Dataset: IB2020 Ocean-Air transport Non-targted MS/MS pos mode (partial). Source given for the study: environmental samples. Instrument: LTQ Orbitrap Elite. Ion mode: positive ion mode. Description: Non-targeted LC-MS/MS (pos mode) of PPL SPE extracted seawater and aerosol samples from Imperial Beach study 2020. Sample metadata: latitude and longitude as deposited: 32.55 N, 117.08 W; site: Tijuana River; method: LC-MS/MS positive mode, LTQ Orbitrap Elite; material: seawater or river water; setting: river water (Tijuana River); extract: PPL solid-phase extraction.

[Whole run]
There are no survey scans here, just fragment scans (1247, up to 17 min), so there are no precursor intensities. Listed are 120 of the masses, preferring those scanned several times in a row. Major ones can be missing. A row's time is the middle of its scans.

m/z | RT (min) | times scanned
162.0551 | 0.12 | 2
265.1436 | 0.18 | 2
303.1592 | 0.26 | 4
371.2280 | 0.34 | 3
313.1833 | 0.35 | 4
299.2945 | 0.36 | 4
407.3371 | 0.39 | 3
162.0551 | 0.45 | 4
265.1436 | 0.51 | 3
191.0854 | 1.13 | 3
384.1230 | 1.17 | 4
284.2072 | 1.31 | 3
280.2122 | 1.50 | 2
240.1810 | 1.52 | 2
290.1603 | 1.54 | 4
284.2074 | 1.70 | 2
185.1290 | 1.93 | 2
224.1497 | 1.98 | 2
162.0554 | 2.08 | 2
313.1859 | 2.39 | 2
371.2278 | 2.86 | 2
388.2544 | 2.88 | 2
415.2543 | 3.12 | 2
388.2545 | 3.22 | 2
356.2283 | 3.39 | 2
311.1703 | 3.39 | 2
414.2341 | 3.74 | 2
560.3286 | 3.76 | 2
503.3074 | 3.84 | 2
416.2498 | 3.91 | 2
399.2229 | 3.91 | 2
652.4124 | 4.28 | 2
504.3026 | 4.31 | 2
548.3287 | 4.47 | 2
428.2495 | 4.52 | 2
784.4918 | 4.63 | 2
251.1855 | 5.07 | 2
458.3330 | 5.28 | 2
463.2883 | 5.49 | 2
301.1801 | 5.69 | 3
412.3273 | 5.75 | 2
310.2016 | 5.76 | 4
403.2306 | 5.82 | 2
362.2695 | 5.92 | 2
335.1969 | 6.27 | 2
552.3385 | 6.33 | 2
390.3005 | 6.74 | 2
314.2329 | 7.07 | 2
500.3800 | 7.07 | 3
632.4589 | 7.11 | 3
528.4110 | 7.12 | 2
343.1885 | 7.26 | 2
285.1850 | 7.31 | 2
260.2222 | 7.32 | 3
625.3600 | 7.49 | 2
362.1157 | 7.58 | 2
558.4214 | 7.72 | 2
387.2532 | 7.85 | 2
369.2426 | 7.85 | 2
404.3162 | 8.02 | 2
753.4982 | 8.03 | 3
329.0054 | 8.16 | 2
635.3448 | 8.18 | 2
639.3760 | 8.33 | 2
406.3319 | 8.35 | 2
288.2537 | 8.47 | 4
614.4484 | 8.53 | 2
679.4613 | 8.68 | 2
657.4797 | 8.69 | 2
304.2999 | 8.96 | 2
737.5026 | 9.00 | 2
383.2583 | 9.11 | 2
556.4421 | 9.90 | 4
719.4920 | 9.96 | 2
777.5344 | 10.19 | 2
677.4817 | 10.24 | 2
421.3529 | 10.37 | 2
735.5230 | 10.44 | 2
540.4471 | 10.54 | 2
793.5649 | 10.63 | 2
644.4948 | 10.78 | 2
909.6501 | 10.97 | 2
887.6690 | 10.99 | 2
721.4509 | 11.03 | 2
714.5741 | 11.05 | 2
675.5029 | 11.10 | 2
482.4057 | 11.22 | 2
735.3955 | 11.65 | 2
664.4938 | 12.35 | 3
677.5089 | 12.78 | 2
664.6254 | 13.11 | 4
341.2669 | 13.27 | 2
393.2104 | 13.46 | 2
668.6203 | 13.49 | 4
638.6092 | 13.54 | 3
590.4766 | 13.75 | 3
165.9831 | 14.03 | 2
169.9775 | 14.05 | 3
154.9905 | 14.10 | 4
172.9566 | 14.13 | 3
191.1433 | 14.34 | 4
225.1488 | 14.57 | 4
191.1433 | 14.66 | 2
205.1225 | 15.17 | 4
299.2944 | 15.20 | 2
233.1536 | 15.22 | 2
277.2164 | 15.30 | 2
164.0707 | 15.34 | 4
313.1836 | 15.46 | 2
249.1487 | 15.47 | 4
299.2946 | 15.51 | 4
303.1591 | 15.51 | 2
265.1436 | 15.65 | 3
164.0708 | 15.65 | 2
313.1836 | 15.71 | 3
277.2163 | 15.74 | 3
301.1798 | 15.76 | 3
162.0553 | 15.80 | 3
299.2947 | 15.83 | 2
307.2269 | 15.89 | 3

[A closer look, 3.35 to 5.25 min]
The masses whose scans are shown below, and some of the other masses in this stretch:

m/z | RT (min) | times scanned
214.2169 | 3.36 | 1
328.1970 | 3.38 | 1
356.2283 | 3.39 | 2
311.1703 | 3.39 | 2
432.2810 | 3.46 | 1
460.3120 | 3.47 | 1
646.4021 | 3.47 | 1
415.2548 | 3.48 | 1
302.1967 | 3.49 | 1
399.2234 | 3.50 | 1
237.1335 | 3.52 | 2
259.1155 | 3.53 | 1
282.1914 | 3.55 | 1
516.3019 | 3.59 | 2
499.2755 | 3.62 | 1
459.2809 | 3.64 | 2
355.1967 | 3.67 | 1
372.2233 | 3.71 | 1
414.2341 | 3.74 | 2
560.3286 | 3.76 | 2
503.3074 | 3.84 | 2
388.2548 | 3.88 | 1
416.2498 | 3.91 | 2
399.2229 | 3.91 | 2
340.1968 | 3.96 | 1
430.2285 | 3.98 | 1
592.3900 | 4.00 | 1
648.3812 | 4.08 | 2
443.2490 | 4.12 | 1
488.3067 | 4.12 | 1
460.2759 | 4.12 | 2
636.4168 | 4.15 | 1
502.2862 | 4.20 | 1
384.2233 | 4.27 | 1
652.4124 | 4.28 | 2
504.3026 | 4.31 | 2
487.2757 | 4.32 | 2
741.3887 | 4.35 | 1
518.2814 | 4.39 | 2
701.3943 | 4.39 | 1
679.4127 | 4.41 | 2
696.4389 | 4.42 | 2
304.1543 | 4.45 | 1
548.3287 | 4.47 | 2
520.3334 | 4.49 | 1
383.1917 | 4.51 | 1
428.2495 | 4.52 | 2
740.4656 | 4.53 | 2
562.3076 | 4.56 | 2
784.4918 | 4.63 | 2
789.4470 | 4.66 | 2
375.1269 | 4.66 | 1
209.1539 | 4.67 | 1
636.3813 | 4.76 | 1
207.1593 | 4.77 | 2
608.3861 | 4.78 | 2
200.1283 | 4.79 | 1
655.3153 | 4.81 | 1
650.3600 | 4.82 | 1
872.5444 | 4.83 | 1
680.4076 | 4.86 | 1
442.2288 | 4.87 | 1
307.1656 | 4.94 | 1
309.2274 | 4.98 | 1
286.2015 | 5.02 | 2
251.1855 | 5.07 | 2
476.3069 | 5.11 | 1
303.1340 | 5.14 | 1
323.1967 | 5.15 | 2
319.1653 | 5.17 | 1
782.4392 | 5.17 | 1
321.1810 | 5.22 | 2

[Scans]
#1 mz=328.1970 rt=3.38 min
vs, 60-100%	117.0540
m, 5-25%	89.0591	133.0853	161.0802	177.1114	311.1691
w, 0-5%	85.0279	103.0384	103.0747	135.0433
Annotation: [M+NH4]+ of C13H26O8, probably COC(=O)COCCOCCOCCOCCOCCO.
Ranked candidates for C13H26O8 [M+NH4]+:
- COC(=O)COCCOCCOCCOCCOCCO, p=72%
- none of these, p=28%
Peaks:
- 85.0279 = C4H5O2+
- 89.0591 = C4H9O2+
- 117.0540 = C5H9O3+
- 133.0853 = C6H13O3+
- 161.0802 = C7H13O4+
- 177.1114 = C8H17O4+
- 311.1691 = C13H27O8+ loss of NH3

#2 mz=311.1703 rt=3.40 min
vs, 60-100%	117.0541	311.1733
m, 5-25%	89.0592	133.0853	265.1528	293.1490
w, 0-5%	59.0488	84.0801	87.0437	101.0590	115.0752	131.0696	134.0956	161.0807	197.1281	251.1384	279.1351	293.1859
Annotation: Appears at about the same time as scan 1, and together they fit one molecule, C13H26O8, as [M+NH4]+ there and [M+H]+ here. Going by this scan only: Tentative formulas, best first: C13H27O8+, score 0.68. If right, neutral C13H26O8, [M+H]+. Under C13H27O8+: assigned ions: 161.0807 C7H13O4+, 133.0853 C6H13O3+, 117.0541 C5H9O3+, 89.0592 C4H9O2+, 59.0488 C3H7O+.

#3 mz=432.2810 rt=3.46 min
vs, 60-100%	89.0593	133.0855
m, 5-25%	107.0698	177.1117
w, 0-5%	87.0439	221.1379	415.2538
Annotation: [M+NH4]+ of C18H38O10, probably Nonaethylene glycol, OCCOCCOCCOCCOCCOCCOCCOCCOCCO.
Ranked candidates for C18H38O10 [M+NH4]+:
- Nonaethylene glycol, OCCOCCOCCOCCOCCOCCOCCOCCOCCO, p=87%
- none of these, p=13%
Peaks:
- 89.0593 = C4H9O2+
- 107.0698 = C4H11O3+
- 133.0855 = C6H13O3+
- 177.1117 = C8H17O4+

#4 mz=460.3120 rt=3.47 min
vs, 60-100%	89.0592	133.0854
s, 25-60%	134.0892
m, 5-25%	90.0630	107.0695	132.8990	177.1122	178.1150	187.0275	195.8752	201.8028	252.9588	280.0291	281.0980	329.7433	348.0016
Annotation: C20H46NO10+; most likely C20H42O10 as [M+NH4]+. No structure assigned.
Ranked candidates for C20H42O10 [M+NH4]+:
- OCCOCCOCCOCCOCCCCOCCOCCOCCOCCO, p=45%
- PEG-10EO, CCOCCOCCOCCOCCOCCOCCOCCOCCOCCO, p=7%
- none of these, p=48%
Peaks:
- 89.0592 = C4H9O2+
- 107.0695 = C4H11O3+
- 133.0854 = C6H13O3+
- 177.1122 = C8H17O4+

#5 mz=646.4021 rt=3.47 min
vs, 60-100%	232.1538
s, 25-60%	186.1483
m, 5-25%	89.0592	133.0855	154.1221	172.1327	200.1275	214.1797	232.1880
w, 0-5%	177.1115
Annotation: Tentative composition C29H60NO14+.
Peaks:
- 89.0592 = C4H9O2+
- 133.0855 = C6H13O3+
- 154.1221 = C9H16NO+
- 172.1327 = C9H18NO2+
- 186.1483 = C10H20NO2+
- 200.1275 = C10H18NO3+
- 214.1797 = C12H24NO2+
- 232.1538 = C11H22NO4+

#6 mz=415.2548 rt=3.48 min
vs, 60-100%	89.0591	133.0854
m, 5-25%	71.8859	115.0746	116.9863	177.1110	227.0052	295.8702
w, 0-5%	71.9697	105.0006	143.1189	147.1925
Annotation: Appears at about the same time as scan 3, and the two masses fit one molecule, C18H38O10, as [M+NH4]+ there and [M+H]+ here. Nonaethylene glycol, OCCOCCOCCOCCOCCOCCOCCOCCOCCO or a close isomer (C18H38O10, [M+H]+).
Ranked candidates for C18H38O10 [M+H]+:
- Nonaethylene glycol, OCCOCCOCCOCCOCCOCCOCCOCCOCCO, p=45%
- none of these, p=55%
Peaks:
- 89.0591 = C4H9O2+
- 115.0746 = C6H11O2+
- 133.0854 = C6H13O3+
- 177.1110 = C8H17O4+

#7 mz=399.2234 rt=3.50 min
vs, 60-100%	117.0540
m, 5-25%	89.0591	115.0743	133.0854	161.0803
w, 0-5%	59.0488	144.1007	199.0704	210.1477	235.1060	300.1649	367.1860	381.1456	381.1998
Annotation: Fragments with one fitting formula: 161.0803 C7H13O4+, 133.0854 C6H13O3+, 117.0540 C5H9O3+, 89.0591 C4H9O2+. Tentative formulas, best first: C17H35O10+, score 0.46.

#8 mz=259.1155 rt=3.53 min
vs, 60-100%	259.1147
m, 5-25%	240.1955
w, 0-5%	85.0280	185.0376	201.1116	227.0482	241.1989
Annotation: The ion is C10H20NaO6+. This ion alone may not settle the call.

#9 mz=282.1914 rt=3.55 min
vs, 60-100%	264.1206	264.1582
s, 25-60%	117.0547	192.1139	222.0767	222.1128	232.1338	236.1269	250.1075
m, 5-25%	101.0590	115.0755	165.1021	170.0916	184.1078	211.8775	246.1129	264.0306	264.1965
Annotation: Tentative composition C12H28NO6+. A better scan would help confirm this.

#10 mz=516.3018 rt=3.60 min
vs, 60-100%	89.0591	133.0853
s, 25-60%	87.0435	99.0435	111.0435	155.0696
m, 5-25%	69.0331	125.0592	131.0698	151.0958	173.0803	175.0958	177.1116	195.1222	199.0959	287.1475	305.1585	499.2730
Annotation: Tentative composition C22H46NO12+.
Ranked candidates for C22H42O12 [M+NH4]+:
- OCCOCCOCCOCCOC1COC2C(OCCOCCOCCOCCO)COC12, p=28%
- O=C(CCCCC(=O)OCCOCCOCCOCCO)OCCOCCOCCOCCO, p=6%
- OCCOCCOCCOCCOCCOC1COC2C(OCCOCCOCCO)COC12 (in silico), p=3%
- none of these, p=63%
Peaks:
- 69.0331 = C4H5O+
- 87.0435 = C4H7O2+
- 89.0591 = C4H9O2+
- 99.0435 = C5H7O2+
- 111.0435 = C6H7O2+
- 125.0592 = C7H9O2+
- 131.0698 = C6H11O3+
- 133.0853 = C6H13O3+
- 151.0958 = C6H15O4+
- 155.0696 = C8H11O3+
- 173.0803 = C8H13O4+
- 175.0958 = C8H15O4+
- 177.1116 = C8H17O4+
- 195.1222 = C8H19O5+
- 199.0959 = C10H15O4+
- 499.2730 = C22H43O12+ loss of NH3

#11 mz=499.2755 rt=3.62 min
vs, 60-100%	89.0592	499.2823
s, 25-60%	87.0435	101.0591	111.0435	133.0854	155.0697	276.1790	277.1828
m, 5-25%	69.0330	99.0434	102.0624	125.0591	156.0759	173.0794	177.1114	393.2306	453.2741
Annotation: Tentative composition C22H43O12+.
Ranked candidates for C22H42O12 [M+H]+:
- O=C(CCCCC(=O)OCCOCCOCCOCCO)OCCOCCOCCOCCO, p=14%
- OCCOCCOCCOCCOC1COC2C(OCCOCCOCCOCCO)COC12, p=6%
- O=C(O)CCCCC(=O)OCCOCCOCCOCCOCCOCCOCCOCCO, p=4%
- CC(=O)OCCOCCOCCOCCOCCOCCOCCOCCOCCOC(C)=O, p=4%
- none of these, p=72%
Peaks:
- 69.0330 = C4H5O+
- 87.0435 = C4H7O2+
- 89.0592 = C4H9O2+
- 99.0434 = C5H7O2+
- 101.0591 = C5H9O2+
- 111.0435 = C6H7O2+
- 125.0591 = C7H9O2+
- 133.0854 = C6H13O3+
- 155.0697 = C8H11O3+
- 173.0794 = C8H13O4+
- 177.1114 = C8H17O4+

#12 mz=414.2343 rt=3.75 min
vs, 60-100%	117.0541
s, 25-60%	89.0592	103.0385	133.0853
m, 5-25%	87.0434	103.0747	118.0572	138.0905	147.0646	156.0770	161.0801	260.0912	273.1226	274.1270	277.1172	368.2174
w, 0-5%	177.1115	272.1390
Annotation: C17H36NO10+; most likely C17H32O10 as [M+NH4]+. No structure assigned.
Ranked candidates for C17H32O10 [M+NH4]+:
- COC(=O)CCOCCOCCOCCOCCOCCOCC(=O)OC, p=19%
- COC(=O)CCOCCOCCOCCOCCOCCOCCC(=O)O, p=9%
- CCOC(=O)COCCOCCOCCOCCOCCOCC(=O)OC (in silico), p=8%
- none of these, p=64%
Peaks:
- 87.0434 = C4H7O2+
- 89.0592 = C4H9O2+
- 103.0385 = C4H7O3+
- 103.0747 = C5H11O2+
- 117.0541 = C5H9O3+
- 133.0853 = C6H13O3+
- 147.0646 = C6H11O4+
- 161.0801 = C7H13O4+
- 177.1115 = C8H17O4+

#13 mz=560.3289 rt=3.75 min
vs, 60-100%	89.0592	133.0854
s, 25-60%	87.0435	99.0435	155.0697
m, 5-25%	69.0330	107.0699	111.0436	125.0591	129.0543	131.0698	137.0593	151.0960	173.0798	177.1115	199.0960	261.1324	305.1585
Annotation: C24H50NO13+; most likely C24H46O13 as [M+NH4]+. No structure assigned.
Peaks:
- 69.0330 = C4H5O+
- 87.0435 = C4H7O2+
- 89.0592 = C4H9O2+
- 99.0435 = C5H7O2+
- 107.0699 = C4H11O3+
- 111.0436 = C6H7O2+
- 125.0591 = C7H9O2+
- 129.0543 = C6H9O3+
- 131.0698 = C6H11O3+
- 133.0854 = C6H13O3+
- 137.0593 = C8H9O2+
- 151.0960 = C6H15O4+
- 155.0697 = C8H11O3+
- 173.0798 = C8H13O4+
- 177.1115 = C8H17O4+
- 199.0960 = C10H15O4+
- 261.1324 = C12H21O6+
- 305.1585 = C14H25O7+

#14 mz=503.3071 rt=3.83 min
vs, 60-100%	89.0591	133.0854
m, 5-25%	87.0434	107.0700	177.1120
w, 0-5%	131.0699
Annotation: [M+H]+, C22H46O12, OCCOCCOCCOCCOCCOCCOCCOCCOCCOCCOCCO, undecaethylene glycol [level 2].
Peaks:
- 87.0434 = C4H7O2+
- 89.0591 = C4H9O2+
- 107.0700 = C4H11O3+
- 131.0699 = C6H11O3+
- 133.0854 = C6H13O3+
- 177.1120 = C8H17O4+

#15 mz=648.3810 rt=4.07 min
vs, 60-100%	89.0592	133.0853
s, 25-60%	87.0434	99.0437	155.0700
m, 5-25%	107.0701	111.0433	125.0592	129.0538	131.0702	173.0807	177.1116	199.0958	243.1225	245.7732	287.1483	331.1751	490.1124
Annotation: C28H58NO15+; most likely C28H54O15 as [M+NH4]+. No structure assigned.
Ranked candidates for C28H54O15 [M+NH4]+:
- OCCOCCOCCOCCOCCOCCOC1COC2C(OCCOCCOCCOCCOCCO)COC12 (in silico), p=14%
- none of these, p=86%
Peaks:
- 87.0434 = C4H7O2+
- 89.0592 = C4H9O2+
- 99.0437 = C5H7O2+
- 107.0701 = C4H11O3+
- 111.0433 = C6H7O2+
- 125.0592 = C7H9O2+
- 129.0538 = C6H9O3+
- 131.0702 = C6H11O3+
- 133.0853 = C6H13O3+
- 155.0700 = C8H11O3+
- 173.0807 = C8H13O4+
- 177.1116 = C8H17O4+
- 199.0958 = C10H15O4+
- 243.1225 = C12H19O5+
- 287.1483 = C14H23O6+

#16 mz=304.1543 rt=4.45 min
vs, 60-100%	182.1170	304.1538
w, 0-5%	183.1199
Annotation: [M+H]+ of C17H21NO4, probably Cocaine, COC(=O)C1C(OC(=O)c2ccccc2)CC2CCC1N2C.
Ranked candidates for C17H21NO4 [M+H]+:
- Cocaine, COC(=O)C1C(OC(=O)c2ccccc2)CC2CCC1N2C, p=89%
- none of these, p=11%
Peaks:
- 182.1170 = C10H16NO2+
- 304.1538 = precursor

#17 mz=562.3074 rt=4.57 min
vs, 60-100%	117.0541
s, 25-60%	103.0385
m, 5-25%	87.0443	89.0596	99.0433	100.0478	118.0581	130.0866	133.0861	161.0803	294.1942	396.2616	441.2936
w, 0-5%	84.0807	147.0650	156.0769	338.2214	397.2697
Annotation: [M+NH4]+ of C23H44O14; best candidate, uncertain: COC(=O)COCCOCCOCCOCCOCCOCCOCCOCCOCCOCC(=O)O. Likely class: Carboxylic acids and derivatives.
Ranked candidates for C23H44O14 [M+NH4]+:
- COC(=O)COCCOCCOCCOCCOCCOCCOCCOCCOCCOCC(=O)O, p=59%
- none of these, p=41%
Peaks:
- 87.0443 = C4H7O2+
- 89.0596 = C4H9O2+
- 99.0433 = C5H7O2+
- 103.0385 = C4H7O3+
- 117.0541 = C5H9O3+
- 133.0861 = C6H13O3+
- 147.0650 = C6H11O4+
- 161.0803 = C7H13O4+

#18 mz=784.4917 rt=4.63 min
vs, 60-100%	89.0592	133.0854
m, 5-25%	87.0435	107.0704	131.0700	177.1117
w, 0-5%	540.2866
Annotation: [M+NH4]+ of C34H70O18, probably HO-PEG17-OH, OCCOCCOCCOCCOCCOCCOCCOCCOCCOCCOCCOCCOCCOCCOCCOCCOCCO.
Ranked candidates for C34H70O18 [M+NH4]+:
- HO-PEG17-OH, OCCOCCOCCOCCOCCOCCOCCOCCOCCOCCOCCOCCOCCOCCOCCOCCOCCO, p=87%
- none of these, p=13%
Peaks:
- 87.0435 = C4H7O2+
- 89.0592 = C4H9O2+
- 107.0704 = C4H11O3+
- 131.0700 = C6H11O3+
- 133.0854 = C6H13O3+
- 177.1117 = C8H17O4+

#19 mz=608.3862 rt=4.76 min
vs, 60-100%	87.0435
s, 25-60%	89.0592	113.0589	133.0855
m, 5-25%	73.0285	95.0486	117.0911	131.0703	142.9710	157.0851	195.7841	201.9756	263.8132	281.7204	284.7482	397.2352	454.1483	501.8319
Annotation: [M+NH4]+ of C26H54O14, probably HO-PEG13-OH, OCCOCCOCCOCCOCCOCCOCCOCCOCCOCCOCCOCCOCCO.
Ranked candidates for C26H54O14 [M+NH4]+:
- HO-PEG13-OH, OCCOCCOCCOCCOCCOCCOCCOCCOCCOCCOCCOCCOCCO, p=76%
- none of these, p=24%
Peaks:
- 73.0285 = C3H5O2+
- 87.0435 = C4H7O2+
- 89.0592 = C4H9O2+
- 95.0486 = C6H7O+
- 113.0589 = C6H9O2+
- 117.0911 = C6H13O2+
- 131.0703 = C6H11O3+
- 133.0855 = C6H13O3+
- 157.0851 = C8H13O3+

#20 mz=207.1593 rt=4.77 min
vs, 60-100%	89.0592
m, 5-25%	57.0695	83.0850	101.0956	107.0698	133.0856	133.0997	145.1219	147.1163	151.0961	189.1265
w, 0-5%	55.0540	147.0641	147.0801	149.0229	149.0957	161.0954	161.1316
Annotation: [M+H]+ of C10H22O4; best candidate, uncertain: Triethylene glycol monobutyl ether, CCCCOCCOCCOCCO.
Ranked candidates for C10H22O4 [M+H]+:
- Triethylene glycol monobutyl ether, CCCCOCCOCCOCCO, p=64%
- none of these, p=36%
Peaks:
- 57.0695 = C4H9+
- 83.0850 = C6H11+
- 89.0592 = C4H9O2+
- 101.0956 = C6H13O+
- 107.0698 = C4H11O3+
- 133.0856 = C6H13O3+ loss of C4H10O
- 145.1219 = C8H17O2+ loss of C2H6O2
- 151.0961 = C6H15O4+ loss of C4H8

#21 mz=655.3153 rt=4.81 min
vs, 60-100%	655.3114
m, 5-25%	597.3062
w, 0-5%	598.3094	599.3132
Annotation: [M+Na]+ of C27H52O16; best candidate, uncertain: COC(=O)COCCOCCOCCOCCOCCOCCOCCOCCOCCOCCOCCOCC(=O)O. Likely class: Carboxylic acids and derivatives. This ion alone may not settle the call.
Peaks:
- 597.3062 = C25H50NaO14+ loss of C2H2O2
- 655.3114 = precursor

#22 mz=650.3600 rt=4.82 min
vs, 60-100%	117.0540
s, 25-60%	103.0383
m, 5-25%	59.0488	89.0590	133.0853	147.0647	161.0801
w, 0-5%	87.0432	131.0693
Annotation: Elutes with scan 21, and the two masses fit one molecule, C27H52O16, as [M+Na]+ there and [M+NH4]+ here. [M+NH4]+ of C27H52O16, probably COC(=O)COCCOCCOCCOCCOCCOCCOCCOCCOCCOCCOCCOCC(=O)O.
Ranked candidates for C27H52O16 [M+NH4]+:
- COC(=O)COCCOCCOCCOCCOCCOCCOCCOCCOCCOCCOCCOCC(=O)O, p=71%
- none of these, p=29%
Peaks:
- 59.0488 = C3H7O+
- 89.0590 = C4H9O2+
- 103.0383 = C4H7O3+
- 117.0540 = C5H9O3+
- 133.0853 = C6H13O3+
- 147.0647 = C6H11O4+
- 161.0801 = C7H13O4+

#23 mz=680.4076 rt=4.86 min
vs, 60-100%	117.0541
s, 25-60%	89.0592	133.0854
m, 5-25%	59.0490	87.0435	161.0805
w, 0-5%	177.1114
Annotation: [M+NH4]+ of C29H58O16; best candidate, uncertain: COC(=O)COCCOCCOCCOCCOCCOCCOCCOCCOCCOCCOCCOCCOCCO.
Ranked candidates for C29H58O16 [M+NH4]+:
- COC(=O)COCCOCCOCCOCCOCCOCCOCCOCCOCCOCCOCCOCCOCCO, p=69%
- O=C(O)CCOCCOCCOCCOCCOCCOCCOCCOCCOCCOCCOCCOCCOCCO, p=3%
- none of these, p=28%
Peaks:
- 59.0490 = C3H7O+
- 87.0435 = C4H7O2+
- 89.0592 = C4H9O2+
- 117.0541 = C5H9O3+
- 133.0854 = C6H13O3+
- 161.0805 = C7H13O4+
- 177.1114 = C8H17O4+

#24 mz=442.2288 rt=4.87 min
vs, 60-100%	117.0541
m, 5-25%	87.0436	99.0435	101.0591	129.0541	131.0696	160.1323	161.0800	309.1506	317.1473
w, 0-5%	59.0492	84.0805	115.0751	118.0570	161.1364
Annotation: Tentative composition C18H36NO11+.
Peaks:
- 87.0436 = C4H7O2+
- 99.0435 = C5H7O2+
- 101.0591 = C5H9O2+
- 115.0751 = C6H11O2+
- 117.0541 = C5H9O3+
- 129.0541 = C6H9O3+
- 131.0696 = C6H11O3+
- 160.1323 = C8H18NO2+
- 161.0800 = C7H13O4+

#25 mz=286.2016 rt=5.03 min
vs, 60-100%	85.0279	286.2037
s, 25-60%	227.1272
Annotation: The ion is C15H28NO4+. Likely class: Fatty Acyls. A better scan would help confirm this.
Peaks:
- 85.0279 = C4H5O2+
- 227.1272 = C12H19O4+ loss of C3H9N
- 286.2037 = precursor

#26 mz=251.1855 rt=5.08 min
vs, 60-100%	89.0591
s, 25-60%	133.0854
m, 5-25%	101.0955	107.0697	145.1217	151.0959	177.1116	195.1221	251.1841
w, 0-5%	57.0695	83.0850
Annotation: Putatively Tetraethyleneglycol monobutyl ether (C12H26O5, [M+H]+): CCCCOCCOCCOCCOCCO.
Peaks:
- 57.0695 = C4H9+
- 83.0850 = C6H11+
- 89.0591 = C4H9O2+
- 101.0955 = C6H13O+
- 107.0697 = C4H11O3+
- 133.0854 = C6H13O3+
- 145.1217 = C8H17O2+
- 151.0959 = C6H15O4+
- 177.1116 = C8H17O4+ loss of C4H10O
- 195.1221 = C8H19O5+ loss of C4H8
- 251.1841 = precursor

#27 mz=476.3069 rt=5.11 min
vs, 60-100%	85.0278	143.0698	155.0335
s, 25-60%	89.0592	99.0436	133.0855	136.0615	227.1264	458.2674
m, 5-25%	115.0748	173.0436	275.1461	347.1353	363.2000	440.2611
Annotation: C20H46NO11+; most likely C20H42O11 as [M+NH4]+. No structure assigned. A better scan would help confirm this.
Peaks:
- 85.0278 = C4H5O2+
- 89.0592 = C4H9O2+
- 99.0436 = C5H7O2+
- 115.0748 = C6H11O2+
- 133.0855 = C6H13O3+
- 143.0698 = C7H11O3+
- 155.0335 = C7H7O4+
- 173.0436 = C7H9O5+
- 227.1264 = C12H19O4+
- 363.2000 = C17H31O8+

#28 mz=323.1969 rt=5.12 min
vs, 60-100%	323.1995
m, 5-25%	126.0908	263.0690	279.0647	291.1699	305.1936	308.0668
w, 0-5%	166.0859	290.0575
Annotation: The ion is C17H27N2O4+. A better scan would help confirm this.

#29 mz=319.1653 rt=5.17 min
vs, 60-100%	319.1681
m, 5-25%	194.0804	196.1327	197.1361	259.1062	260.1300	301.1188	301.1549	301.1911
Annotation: The ion is C17H23N2O4+. A better scan would help confirm this.

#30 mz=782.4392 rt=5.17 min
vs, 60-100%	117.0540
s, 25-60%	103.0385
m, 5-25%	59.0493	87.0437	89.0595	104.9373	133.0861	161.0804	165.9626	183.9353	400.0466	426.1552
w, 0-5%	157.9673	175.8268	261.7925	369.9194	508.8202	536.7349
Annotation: [M+NH4]+ of C33H64O19; best candidate, uncertain: COC(=O)COCCOCCOCCOCCOCCOCCOCCOCCOCCOCCOCCOCCOCCOCCOCC(=O)O. Likely class: Carboxylic acids and derivatives.
Ranked candidates for C33H64O19 [M+NH4]+:
- COC(=O)COCCOCCOCCOCCOCCOCCOCCOCCOCCOCCOCCOCCOCCOCCOCC(=O)O, p=62%
- none of these, p=38%
Peaks:
- 59.0493 = C3H7O+
- 87.0437 = C4H7O2+
- 89.0595 = C4H9O2+
- 103.0385 = C4H7O3+
- 117.0540 = C5H9O3+
- 133.0861 = C6H13O3+
- 161.0804 = C7H13O4+

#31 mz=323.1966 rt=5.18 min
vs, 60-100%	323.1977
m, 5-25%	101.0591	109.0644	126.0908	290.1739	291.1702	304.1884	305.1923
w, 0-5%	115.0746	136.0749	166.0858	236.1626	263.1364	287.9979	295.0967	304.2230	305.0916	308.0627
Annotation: Precursor loses CH4O to 291.1702. Fragments with one fitting formula: 166.0858 C9H12NO2+, 136.0749 C8H10NO+, 126.0908 C7H12NO+, 115.0746 C6H11O2+, 109.0644 C7H9O+, 101.0591 C5H9O2+.

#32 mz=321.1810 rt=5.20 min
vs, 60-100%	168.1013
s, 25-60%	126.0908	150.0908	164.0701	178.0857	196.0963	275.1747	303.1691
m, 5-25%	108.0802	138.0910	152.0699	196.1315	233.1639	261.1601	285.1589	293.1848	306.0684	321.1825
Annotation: The ion is C17H25N2O4+.
Peaks:
- 108.0802 = C7H10N+
- 126.0908 = C7H12NO+
- 138.0910 = C8H12NO+
- 150.0908 = C9H12NO+
- 152.0699 = C8H10NO2+
- 164.0701 = C9H10NO2+
- 168.1013 = C9H14NO2+
- 178.0857 = C10H12NO2+
- 196.0963 = C10H14NO3+
- 233.1639 = C14H21N2O+ loss of C3H4O3
- 275.1747 = C16H23N2O2+ loss of CH2O2
- 285.1589 = C17H21N2O2+ loss of 2 H2O
- 293.1848 = C16H25N2O3+ loss of CO
- 303.1691 = C17H23N2O3+ loss of H2O
- 321.1825 = precursor

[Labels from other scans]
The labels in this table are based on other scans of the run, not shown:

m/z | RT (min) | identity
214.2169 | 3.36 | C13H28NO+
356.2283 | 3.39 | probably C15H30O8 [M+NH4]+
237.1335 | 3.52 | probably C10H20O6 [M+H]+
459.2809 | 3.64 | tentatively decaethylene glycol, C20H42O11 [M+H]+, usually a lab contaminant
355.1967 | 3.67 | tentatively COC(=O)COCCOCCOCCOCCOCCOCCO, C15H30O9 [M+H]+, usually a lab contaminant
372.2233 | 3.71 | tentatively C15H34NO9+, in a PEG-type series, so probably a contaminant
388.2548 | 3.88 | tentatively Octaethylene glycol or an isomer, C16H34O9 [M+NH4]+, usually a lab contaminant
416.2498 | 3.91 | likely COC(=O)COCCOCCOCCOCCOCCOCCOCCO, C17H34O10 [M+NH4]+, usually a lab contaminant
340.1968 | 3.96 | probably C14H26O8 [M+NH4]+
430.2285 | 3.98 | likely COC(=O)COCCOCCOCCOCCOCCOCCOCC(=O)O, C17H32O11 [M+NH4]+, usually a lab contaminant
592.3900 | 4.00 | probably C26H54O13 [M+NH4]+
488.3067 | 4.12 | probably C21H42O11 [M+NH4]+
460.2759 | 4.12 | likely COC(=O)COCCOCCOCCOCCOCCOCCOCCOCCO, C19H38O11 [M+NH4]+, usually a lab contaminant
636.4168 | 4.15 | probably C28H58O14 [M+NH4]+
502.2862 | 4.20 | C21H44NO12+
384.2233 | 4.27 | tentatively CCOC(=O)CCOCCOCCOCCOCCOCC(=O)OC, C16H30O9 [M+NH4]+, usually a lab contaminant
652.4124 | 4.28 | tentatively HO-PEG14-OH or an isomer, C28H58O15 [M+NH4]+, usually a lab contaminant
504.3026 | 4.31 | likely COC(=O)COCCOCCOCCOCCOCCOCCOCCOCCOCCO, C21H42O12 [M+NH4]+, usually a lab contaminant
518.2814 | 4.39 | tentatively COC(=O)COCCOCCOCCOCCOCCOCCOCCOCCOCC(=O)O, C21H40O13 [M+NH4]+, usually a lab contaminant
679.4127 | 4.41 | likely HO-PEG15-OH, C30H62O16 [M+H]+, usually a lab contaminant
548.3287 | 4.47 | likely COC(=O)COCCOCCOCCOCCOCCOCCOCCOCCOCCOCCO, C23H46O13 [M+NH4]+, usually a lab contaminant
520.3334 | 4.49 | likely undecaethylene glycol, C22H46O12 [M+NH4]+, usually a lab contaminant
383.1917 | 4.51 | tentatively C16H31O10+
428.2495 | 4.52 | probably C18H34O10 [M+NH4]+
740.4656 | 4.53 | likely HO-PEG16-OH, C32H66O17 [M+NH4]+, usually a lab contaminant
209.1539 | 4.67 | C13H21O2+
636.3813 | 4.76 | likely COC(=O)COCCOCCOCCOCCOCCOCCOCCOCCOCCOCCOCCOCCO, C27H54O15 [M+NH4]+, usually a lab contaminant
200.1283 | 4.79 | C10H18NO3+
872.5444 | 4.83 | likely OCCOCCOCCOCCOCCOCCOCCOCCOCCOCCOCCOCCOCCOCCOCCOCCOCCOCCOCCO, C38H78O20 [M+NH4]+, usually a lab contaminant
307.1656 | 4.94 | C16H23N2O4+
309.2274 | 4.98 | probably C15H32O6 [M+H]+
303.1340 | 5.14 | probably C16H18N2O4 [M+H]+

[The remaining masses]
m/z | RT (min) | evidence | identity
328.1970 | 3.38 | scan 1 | likely COC(=O)COCCOCCOCCOCCOCCO, C13H26O8 [M+NH4]+, usually a lab contaminant
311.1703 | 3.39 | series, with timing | probably [M+H]+ of the molecule that gives 328.1970 (likely COC(=O)COCCOCCOCCOCCOCCO), usually a lab contaminant
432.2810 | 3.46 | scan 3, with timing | probably [M+NH4]+ of the molecule that gives 415.2548 (Nonaethylene glycol or an isomer), usually a lab contaminant
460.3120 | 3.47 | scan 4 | probably C20H42O10 [M+NH4]+
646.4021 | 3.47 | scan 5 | tentatively C29H60NO14+
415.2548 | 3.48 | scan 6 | Nonaethylene glycol or an isomer, C18H38O10 [M+H]+, usually a lab contaminant
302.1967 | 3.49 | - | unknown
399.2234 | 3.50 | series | probably an ethoxylated polymer, one of a series with steps of C2H4O
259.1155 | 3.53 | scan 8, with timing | probably [M+Na]+ of the molecule that gives 237.1335 (C10H20O6)
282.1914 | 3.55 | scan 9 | tentatively C12H28NO6+
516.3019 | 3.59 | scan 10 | tentatively C22H46NO12+, in a PEG-type series, so probably a contaminant
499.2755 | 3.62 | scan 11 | tentatively C22H43O12+
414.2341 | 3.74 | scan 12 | probably C17H32O10 [M+NH4]+
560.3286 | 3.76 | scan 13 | probably C24H46O13 [M+NH4]+, in a PEG-type series, so probably a contaminant
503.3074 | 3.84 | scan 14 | putatively undecaethylene glycol, C22H46O12 [M+H]+, usually a lab contaminant
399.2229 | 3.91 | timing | probably [M+H]+ of the molecule that gives 416.2498 (likely COC(=O)COCCOCCOCCOCCOCCOCCOCCO), usually a lab contaminant
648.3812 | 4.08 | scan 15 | probably C28H54O15 [M+NH4]+, in a PEG-type series, so probably a contaminant
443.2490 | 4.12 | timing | probably [M+H]+ of the molecule that gives 460.2759 (likely COC(=O)COCCOCCOCCOCCOCCOCCOCCOCCO), usually a lab contaminant
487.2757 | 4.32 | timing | probably [M+H]+ of the molecule that gives 504.3026 (likely COC(=O)COCCOCCOCCOCCOCCOCCOCCOCCOCCO), usually a lab contaminant
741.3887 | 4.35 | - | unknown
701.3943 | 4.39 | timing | probably [M+Na]+ of the molecule that gives 679.4127 (likely HO-PEG15-OH), usually a lab contaminant
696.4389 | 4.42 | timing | probably [M+NH4]+ of the molecule that gives 679.4127 (likely HO-PEG15-OH), usually a lab contaminant
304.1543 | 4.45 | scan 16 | likely Cocaine, C17H21NO4 [M+H]+
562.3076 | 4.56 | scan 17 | tentatively COC(=O)COCCOCCOCCOCCOCCOCCOCCOCCOCCOCC(=O)O, C23H44O14 [M+NH4]+, usually a lab contaminant
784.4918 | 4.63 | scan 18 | likely HO-PEG17-OH, C34H70O18 [M+NH4]+, usually a lab contaminant
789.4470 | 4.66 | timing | probably [M+Na]+ of the molecule that gives 784.4918 (likely HO-PEG17-OH), usually a lab contaminant
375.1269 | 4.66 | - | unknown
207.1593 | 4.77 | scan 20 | tentatively Triethylene glycol monobutyl ether, C10H22O4 [M+H]+, usually a lab contaminant
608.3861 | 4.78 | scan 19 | likely HO-PEG13-OH, C26H54O14 [M+NH4]+, usually a lab contaminant
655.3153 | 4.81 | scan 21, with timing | probably [M+Na]+ of the molecule that gives 650.3600 (C27H52O16), usually a lab contaminant
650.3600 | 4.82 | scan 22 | likely COC(=O)COCCOCCOCCOCCOCCOCCOCCOCCOCCOCCOCCOCC(=O)O, C27H52O16 [M+NH4]+, usually a lab contaminant
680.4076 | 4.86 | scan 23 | tentatively COC(=O)COCCOCCOCCOCCOCCOCCOCCOCCOCCOCCOCCOCCOCCO, C29H58O16 [M+NH4]+, usually a lab contaminant
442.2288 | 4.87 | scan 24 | tentatively C18H36NO11+
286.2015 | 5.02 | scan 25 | probably C15H28NO4+
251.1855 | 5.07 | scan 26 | putatively Tetraethyleneglycol monobutyl ether, C12H26O5 [M+H]+, usually a lab contaminant
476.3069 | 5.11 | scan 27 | probably C20H42O11 [M+NH4]+
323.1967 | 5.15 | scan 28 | probably C17H27N2O4+
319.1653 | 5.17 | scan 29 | probably C17H23N2O4+
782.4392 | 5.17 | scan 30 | tentatively COC(=O)COCCOCCOCCOCCOCCOCCOCCOCCOCCOCCOCCOCCOCCOCCOCC(=O)O, C33H64O19 [M+NH4]+, usually a lab contaminant
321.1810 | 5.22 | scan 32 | C17H25N2O4+

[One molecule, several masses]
- At 3.38 min, 2 masses probably come from one molecule, likely COC(=O)COCCOCCOCCOCCOCCO (C13H26O8), usually a lab contaminant: 328.1970 [M+NH4]+ and 311.1703 [M+H]+.
- At 3.48 min, 2 masses probably come from one molecule, Nonaethylene glycol or an isomer (C18H38O10), usually a lab contaminant: 415.2548 [M+H]+ and 432.2810 [M+NH4]+.
- At 3.52 min, 2 masses probably come from one molecule, C10H20O6: 237.1335 [M+H]+ and 259.1155 [M+Na]+.
- At 3.91 min, 2 masses probably come from one molecule, likely COC(=O)COCCOCCOCCOCCOCCOCCOCCO (C17H34O10), usually a lab contaminant: 416.2498 [M+NH4]+ and 399.2229 [M+H]+.
- At 4.12 min, 2 masses probably come from one molecule, likely COC(=O)COCCOCCOCCOCCOCCOCCOCCOCCO (C19H38O11), usually a lab contaminant: 460.2759 [M+NH4]+ and 443.2490 [M+H]+.
- At 4.31 min, 2 masses probably come from one molecule, likely COC(=O)COCCOCCOCCOCCOCCOCCOCCOCCOCCO (C21H42O12), usually a lab contaminant: 504.3026 [M+NH4]+ and 487.2757 [M+H]+.
- At 4.41 min, 3 masses probably come from one molecule, likely HO-PEG15-OH (C30H62O16), usually a lab contaminant: 679.4127 [M+H]+, 701.3943 [M+Na]+ and 696.4389 [M+NH4]+.
- At 4.63 min, 2 masses probably come from one molecule, likely HO-PEG17-OH (C34H70O18), usually a lab contaminant: 784.4918 [M+NH4]+ and 789.4470 [M+Na]+.
- At 4.82 min, 2 masses probably come from one molecule, likely COC(=O)COCCOCCOCCOCCOCCOCCOCCOCCOCCOCCOCCOCC(=O)O (C27H52O16), usually a lab contaminant: 650.3600 [M+NH4]+ and 655.3153 [M+Na]+.